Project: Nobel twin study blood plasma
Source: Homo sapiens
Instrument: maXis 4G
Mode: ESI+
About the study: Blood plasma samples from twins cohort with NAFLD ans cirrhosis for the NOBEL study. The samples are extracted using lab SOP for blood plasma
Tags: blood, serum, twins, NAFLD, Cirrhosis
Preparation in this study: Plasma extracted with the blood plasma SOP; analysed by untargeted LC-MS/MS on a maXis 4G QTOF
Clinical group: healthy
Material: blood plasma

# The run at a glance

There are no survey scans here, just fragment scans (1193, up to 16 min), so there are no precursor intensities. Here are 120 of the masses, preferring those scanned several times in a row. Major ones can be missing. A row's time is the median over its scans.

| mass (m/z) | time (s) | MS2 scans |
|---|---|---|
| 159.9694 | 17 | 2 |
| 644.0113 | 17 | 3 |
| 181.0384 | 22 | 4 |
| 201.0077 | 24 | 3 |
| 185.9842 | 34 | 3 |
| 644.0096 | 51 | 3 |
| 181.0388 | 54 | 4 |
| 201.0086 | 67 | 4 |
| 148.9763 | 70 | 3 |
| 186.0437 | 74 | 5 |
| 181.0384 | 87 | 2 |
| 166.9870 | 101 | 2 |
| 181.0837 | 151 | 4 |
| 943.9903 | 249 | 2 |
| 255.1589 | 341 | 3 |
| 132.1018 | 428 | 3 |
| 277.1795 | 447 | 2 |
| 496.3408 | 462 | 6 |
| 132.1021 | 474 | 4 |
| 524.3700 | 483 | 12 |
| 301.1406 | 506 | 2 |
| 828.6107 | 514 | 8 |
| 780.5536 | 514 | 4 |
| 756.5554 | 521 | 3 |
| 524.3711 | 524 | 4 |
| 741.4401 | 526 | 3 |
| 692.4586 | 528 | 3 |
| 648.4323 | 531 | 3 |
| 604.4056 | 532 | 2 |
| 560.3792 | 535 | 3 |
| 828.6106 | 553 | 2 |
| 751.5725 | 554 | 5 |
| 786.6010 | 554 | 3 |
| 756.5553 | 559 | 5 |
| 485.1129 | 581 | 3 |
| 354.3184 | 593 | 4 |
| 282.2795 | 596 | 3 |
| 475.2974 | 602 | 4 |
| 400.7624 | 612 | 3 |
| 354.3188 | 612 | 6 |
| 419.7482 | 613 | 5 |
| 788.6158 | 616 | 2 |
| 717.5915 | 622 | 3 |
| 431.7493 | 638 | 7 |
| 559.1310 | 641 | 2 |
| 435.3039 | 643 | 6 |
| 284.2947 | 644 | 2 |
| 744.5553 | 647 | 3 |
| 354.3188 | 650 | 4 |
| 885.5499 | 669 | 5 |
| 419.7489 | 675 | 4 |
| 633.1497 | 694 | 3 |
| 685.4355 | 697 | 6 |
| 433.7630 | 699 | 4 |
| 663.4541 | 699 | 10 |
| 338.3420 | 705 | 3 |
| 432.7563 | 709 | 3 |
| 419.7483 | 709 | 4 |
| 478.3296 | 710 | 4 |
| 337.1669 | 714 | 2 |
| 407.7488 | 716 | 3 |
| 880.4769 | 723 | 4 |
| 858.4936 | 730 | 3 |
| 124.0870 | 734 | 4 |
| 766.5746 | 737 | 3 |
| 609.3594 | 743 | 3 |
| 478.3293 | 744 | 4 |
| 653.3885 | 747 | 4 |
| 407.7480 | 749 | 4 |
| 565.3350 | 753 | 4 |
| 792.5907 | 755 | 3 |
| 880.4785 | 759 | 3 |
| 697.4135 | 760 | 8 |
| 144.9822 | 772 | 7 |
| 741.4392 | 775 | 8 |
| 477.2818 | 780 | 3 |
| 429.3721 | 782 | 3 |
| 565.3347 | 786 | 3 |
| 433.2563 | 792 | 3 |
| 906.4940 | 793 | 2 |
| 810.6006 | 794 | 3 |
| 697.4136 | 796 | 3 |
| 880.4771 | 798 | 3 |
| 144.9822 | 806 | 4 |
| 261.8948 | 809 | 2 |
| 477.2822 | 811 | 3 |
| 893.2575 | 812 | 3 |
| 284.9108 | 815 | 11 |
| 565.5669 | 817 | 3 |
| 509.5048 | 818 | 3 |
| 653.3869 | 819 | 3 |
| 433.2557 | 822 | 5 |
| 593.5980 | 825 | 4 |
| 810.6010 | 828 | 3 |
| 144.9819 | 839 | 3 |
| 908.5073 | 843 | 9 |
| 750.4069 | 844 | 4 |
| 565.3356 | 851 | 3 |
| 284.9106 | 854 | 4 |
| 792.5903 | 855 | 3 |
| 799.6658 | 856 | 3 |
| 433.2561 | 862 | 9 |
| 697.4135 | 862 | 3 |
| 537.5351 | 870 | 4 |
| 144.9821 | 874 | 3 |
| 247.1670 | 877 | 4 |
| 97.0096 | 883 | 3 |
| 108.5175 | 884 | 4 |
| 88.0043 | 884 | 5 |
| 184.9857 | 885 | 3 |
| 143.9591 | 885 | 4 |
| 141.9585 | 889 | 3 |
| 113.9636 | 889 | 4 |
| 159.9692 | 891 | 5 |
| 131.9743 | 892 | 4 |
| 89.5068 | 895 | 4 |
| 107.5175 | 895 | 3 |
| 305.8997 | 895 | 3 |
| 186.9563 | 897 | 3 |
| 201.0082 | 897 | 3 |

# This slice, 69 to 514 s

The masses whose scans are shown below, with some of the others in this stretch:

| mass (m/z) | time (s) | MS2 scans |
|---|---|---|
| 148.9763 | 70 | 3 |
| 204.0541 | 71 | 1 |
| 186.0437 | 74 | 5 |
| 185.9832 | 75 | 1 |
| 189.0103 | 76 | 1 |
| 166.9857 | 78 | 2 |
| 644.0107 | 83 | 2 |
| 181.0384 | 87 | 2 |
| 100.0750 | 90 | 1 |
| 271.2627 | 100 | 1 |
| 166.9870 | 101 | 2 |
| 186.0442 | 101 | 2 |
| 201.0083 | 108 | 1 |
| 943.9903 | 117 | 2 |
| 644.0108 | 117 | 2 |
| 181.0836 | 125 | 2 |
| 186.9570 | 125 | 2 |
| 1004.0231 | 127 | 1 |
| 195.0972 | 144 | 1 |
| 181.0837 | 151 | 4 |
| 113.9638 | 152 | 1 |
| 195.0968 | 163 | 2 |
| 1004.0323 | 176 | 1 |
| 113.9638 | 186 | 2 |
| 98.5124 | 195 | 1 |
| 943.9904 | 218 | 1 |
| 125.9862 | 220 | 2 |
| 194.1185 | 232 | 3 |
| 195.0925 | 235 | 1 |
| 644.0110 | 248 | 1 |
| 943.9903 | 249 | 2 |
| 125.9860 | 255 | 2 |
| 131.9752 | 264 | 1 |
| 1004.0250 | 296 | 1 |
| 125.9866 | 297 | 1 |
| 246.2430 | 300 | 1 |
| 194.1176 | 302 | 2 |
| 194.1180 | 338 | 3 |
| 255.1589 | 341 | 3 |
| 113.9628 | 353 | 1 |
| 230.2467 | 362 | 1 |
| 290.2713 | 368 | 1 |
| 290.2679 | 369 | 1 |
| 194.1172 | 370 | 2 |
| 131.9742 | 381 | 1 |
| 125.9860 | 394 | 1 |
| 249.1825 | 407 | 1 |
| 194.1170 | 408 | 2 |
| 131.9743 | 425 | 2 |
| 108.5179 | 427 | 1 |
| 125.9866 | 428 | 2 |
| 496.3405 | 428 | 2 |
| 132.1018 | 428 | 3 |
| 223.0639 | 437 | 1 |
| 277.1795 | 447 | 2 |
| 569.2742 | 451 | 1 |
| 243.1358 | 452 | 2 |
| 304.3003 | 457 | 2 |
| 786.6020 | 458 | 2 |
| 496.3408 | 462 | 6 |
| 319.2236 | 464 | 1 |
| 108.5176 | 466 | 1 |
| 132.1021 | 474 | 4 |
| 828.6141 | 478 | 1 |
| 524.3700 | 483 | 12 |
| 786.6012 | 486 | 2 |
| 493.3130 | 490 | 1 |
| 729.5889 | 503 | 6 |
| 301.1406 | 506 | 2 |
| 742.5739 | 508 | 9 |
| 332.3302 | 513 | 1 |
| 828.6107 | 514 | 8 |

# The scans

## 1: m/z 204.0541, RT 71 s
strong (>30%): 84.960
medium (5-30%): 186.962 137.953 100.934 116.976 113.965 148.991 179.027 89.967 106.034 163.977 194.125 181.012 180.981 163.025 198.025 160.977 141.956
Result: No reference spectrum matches. No confident formula.

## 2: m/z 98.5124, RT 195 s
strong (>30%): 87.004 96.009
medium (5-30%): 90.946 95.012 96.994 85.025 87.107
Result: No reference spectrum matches. No confident formula.

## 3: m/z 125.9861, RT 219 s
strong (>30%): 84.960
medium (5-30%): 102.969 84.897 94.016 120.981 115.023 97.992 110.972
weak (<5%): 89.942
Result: Likely calcium adduct ion: CaC3H4NO2+.

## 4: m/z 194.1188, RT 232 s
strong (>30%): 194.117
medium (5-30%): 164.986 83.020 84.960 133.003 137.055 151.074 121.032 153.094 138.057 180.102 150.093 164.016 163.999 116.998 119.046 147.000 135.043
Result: Best ion formula, uncertain: C11H16NO2+. A better scan would help confirm this. Some main peaks are unassigned, so the spectrum may be mixed.

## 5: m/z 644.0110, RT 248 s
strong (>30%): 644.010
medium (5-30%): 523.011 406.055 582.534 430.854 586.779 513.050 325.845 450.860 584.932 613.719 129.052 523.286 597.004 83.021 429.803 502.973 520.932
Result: Reads as inorganic or metal-containing ion.

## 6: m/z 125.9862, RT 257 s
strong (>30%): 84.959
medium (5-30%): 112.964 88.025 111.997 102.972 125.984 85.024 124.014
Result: Reads as inorganic or metal-containing ion. A better scan would help confirm this.

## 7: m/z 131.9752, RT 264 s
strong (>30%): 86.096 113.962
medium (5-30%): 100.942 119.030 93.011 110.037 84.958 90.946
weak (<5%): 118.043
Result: Likely iron adduct ion: FeC2H6NO2+.

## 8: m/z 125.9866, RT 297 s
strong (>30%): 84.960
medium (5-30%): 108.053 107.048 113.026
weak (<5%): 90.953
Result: Reads as inorganic or metal-containing ion.

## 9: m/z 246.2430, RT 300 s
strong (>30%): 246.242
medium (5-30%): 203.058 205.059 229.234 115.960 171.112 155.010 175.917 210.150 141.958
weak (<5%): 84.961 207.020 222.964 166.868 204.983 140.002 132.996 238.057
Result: The ion is C14H32NO2+. A better scan would help confirm this.

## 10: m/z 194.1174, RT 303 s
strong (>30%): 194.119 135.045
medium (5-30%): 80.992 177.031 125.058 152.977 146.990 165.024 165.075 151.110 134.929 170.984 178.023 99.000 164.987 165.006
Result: Best ion formula, uncertain: C11H16NO2+. A better scan would help confirm this.

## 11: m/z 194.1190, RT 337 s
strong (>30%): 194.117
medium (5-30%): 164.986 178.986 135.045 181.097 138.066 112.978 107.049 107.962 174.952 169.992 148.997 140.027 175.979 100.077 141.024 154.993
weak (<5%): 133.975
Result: Reads as inorganic or metal-containing ion. A better scan would help confirm this.

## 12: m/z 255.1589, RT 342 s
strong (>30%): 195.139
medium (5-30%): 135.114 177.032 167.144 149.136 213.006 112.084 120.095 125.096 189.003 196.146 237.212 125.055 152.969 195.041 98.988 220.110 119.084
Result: Best ion formula, uncertain: C14H23O4+.
Peak formulas, by exact mass:
- 125.096 = C8H13O+
- 195.139 = C12H19O2+ loss of C2H4O2
Possible structures for C14H22O4 [M+H]+ (probability):
- COC(=O)C1CCC2CC(C(=O)OC)CCC2C1 (0.13)
- CCC1(C)CC(OC(C)=O)C=C(C)C1C(=O)OC (0.09)
- CCC1=CC(OC(C)=O)CC(C)(C)C1C(=O)OC (0.07)
- other (0.71)

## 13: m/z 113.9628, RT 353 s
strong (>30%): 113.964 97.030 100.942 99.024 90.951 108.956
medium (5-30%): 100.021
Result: Reads as inorganic or metal-containing ion.

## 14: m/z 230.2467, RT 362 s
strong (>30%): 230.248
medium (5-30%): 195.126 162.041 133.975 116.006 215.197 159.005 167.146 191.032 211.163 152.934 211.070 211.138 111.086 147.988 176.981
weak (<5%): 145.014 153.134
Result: Best ion formula, uncertain: C14H32NO+. A better scan would help confirm this.

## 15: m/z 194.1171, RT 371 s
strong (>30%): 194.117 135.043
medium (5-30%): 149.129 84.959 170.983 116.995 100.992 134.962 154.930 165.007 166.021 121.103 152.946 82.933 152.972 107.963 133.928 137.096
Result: The ion is C11H16NO2+. A better scan would help confirm this.

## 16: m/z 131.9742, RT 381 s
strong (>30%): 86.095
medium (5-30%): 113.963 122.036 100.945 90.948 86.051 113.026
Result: Likely iron adduct ion: FeC2H6NO2+.

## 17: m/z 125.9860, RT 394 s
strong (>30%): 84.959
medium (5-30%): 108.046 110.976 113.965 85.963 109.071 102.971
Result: Likely calcium adduct ion: CaC3H4NO2+.

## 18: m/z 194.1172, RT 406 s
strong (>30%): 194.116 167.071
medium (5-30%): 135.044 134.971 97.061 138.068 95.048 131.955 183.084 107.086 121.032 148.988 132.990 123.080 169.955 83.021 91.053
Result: Best ion formula, uncertain: C11H16NO2+. A better scan would help confirm this.

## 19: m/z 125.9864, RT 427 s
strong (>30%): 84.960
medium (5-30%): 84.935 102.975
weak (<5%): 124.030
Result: Reads as inorganic or metal-containing ion.

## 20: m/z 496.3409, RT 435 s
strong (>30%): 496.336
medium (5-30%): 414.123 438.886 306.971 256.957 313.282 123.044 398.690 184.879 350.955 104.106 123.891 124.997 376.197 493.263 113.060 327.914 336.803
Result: Best ion formula, uncertain: C24H51NO7P+. A better scan would help confirm this. Some main peaks are unassigned, so the spectrum may be mixed.

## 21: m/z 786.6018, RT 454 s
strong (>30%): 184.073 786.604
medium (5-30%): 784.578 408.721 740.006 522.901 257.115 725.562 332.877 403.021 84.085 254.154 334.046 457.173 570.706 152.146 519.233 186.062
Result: Best ion formula, uncertain: C44H85NO8P+. Likely class: Glycerophospholipids.
Peak formulas, by exact mass:
- 254.154 = C17H20NO+
- 257.115 = C9H22O6P+
- 786.604 = C44H85NO8P+ precursor

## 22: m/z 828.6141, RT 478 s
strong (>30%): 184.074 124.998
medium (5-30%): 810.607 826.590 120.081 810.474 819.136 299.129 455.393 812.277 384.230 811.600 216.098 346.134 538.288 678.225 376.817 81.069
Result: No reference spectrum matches. No confident formula.

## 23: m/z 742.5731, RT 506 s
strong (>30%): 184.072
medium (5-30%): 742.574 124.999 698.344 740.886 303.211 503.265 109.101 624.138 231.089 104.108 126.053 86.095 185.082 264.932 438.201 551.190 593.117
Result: [M+H]+ of PC O-34:3, C42H80NO7P (rule-based lipid annotation).
Peak formulas, by exact mass:
- 109.101 = C8H13+
- 124.999 = C2H6O4P+
- 303.211 = C23H27+
- 742.574 = C42H81NO7P+ precursor

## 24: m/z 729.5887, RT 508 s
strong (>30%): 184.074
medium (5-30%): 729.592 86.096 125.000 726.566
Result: [M+H]+ of SM 36:2;O2, C41H81N2O6P (rule-based lipid annotation).
Peak formulas, by exact mass:
- 86.096 = C5H12N+
- 125.000 = C2H6O4P+
- 729.592 = C41H82N2O6P+ precursor

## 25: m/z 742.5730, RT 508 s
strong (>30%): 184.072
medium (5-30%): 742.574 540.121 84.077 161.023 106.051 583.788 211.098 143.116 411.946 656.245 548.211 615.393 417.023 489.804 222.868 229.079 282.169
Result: [M+H]+ of PC O-34:3, C42H80NO7P (rule-based lipid annotation).
Peak formulas, by exact mass:
- 106.051 = C3H8NO3+
- 161.023 = C9H5O3+
- 211.098 = C14H13NO+•
- 282.169 = C15H24NO4+
- 742.574 = C42H81NO7P+ precursor

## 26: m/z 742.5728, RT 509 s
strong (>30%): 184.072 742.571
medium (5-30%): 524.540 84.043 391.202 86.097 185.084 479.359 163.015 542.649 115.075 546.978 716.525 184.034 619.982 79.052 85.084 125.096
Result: ether phosphatidylcholine; PC O-34:3; C42H80NO7P; [M+H]+.
Peak formulas, by exact mass:
- 86.097 = C5H12N+
- 115.075 = C6H11O2+
- 125.096 = C8H13O+
- 163.015 = C5H8O4P+
- 185.084 = C12H11NO+•
- 391.202 = C22H32O4P+
- 524.540 = C34H70NO2+
- 742.571 = C42H81NO7P+ precursor

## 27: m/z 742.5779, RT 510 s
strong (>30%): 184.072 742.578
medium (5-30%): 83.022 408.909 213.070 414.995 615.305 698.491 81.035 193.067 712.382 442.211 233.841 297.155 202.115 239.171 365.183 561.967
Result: [M+H]+ of PC O-34:3, C42H80NO7P (rule-based lipid annotation). Only the total of carbons and double bonds is known.
Peak formulas, by exact mass:
- 213.070 = C17H9+
- 742.578 = C42H81NO7P+ precursor

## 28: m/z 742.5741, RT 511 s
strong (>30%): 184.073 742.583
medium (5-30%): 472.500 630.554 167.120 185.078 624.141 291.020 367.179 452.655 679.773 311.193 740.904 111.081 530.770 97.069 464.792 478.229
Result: Lipid: PC O-34:3 (C42H80NO7P, [M+H]+). Sum composition; the individual chains are not resolved.
Peak formulas, by exact mass:
- 111.081 = C7H11O+
- 742.583 = C42H81NO7P+ precursor

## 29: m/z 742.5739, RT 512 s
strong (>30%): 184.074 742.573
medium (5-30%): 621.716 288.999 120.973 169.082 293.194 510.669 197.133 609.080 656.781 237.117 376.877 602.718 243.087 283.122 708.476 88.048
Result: ether phosphatidylcholine; PC O-34:3; C42H80NO7P; [M+H]+.
Peak formulas, by exact mass:
- 197.133 = C15H17+
- 742.573 = C42H81NO7P+ precursor

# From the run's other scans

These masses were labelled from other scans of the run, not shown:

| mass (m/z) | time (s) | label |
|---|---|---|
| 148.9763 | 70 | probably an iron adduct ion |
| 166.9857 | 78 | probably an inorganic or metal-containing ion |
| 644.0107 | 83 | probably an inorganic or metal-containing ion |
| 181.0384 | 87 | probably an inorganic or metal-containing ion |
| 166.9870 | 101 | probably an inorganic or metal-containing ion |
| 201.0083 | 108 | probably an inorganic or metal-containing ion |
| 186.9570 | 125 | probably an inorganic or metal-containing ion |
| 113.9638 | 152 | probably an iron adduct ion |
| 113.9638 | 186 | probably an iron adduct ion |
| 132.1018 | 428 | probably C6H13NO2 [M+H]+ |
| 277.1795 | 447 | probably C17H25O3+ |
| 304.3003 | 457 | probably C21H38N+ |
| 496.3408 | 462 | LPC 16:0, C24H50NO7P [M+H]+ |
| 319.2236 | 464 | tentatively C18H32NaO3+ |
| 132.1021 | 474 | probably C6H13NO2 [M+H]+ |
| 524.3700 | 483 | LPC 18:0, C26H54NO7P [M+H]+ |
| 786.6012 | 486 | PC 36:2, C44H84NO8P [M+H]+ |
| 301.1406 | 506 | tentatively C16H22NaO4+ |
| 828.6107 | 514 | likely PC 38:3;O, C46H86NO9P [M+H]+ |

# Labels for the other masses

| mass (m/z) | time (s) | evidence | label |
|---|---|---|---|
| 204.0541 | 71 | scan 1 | not assigned |
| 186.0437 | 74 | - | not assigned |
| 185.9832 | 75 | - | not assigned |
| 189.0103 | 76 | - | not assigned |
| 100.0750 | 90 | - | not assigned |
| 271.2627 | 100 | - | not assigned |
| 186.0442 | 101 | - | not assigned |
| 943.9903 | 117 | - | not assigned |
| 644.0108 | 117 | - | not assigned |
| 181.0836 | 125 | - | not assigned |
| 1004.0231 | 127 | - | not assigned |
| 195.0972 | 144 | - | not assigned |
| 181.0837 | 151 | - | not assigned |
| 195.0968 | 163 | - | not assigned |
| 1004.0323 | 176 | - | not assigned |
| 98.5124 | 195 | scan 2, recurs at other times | not assigned (perhaps background, or a peak's tail) |
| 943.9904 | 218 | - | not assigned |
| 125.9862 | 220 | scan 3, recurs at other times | probably a calcium adduct ion (perhaps background, or a peak's tail) |
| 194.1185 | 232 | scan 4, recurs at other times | tentatively C11H16NO2+ (the spectrum may be mixed) (perhaps background, or a peak's tail) |
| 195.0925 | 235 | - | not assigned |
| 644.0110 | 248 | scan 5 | probably an inorganic or metal-containing ion |
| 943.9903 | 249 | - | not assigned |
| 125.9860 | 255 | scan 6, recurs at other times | probably an inorganic or metal-containing ion (perhaps background, or a peak's tail) |
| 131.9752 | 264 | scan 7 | probably an iron adduct ion |
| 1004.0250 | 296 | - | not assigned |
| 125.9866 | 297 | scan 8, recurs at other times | probably an inorganic or metal-containing ion (perhaps background, or a peak's tail) |
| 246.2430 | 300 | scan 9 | probably C14H32NO2+ |
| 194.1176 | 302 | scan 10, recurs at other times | tentatively C11H16NO2+ (perhaps background, or a peak's tail) |
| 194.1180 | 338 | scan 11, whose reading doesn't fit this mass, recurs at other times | not assigned (perhaps background, or a peak's tail) |
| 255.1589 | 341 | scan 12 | tentatively C14H23O4+ |
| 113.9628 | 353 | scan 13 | probably an inorganic or metal-containing ion |
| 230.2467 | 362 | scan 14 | tentatively C14H32NO+ |
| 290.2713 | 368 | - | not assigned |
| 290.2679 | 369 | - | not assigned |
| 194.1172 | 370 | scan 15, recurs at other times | probably C11H16NO2+ (perhaps background, or a peak's tail) |
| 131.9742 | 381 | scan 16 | probably an iron adduct ion |
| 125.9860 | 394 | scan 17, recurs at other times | probably a calcium adduct ion (perhaps background, or a peak's tail) |
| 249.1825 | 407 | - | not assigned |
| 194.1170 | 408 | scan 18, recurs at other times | tentatively C11H16NO2+ (perhaps background, or a peak's tail) |
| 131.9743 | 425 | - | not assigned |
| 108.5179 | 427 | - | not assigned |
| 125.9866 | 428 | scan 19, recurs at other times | probably an inorganic or metal-containing ion (perhaps background, or a peak's tail) |
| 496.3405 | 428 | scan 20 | tentatively C24H51NO7P+ (the spectrum may be mixed) |
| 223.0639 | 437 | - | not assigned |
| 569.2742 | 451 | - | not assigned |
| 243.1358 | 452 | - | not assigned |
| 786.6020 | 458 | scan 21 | tentatively C44H85NO8P+ |
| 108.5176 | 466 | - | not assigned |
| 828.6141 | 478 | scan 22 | not assigned |
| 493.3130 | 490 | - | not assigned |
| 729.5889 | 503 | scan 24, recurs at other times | SM 36:2;O2, C41H81N2O6P [M+H]+ (perhaps background, or a peak's tail) |
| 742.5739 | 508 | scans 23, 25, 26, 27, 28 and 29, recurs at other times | PC O-34:3, C42H80NO7P [M+H]+ (perhaps background, or a peak's tail) |
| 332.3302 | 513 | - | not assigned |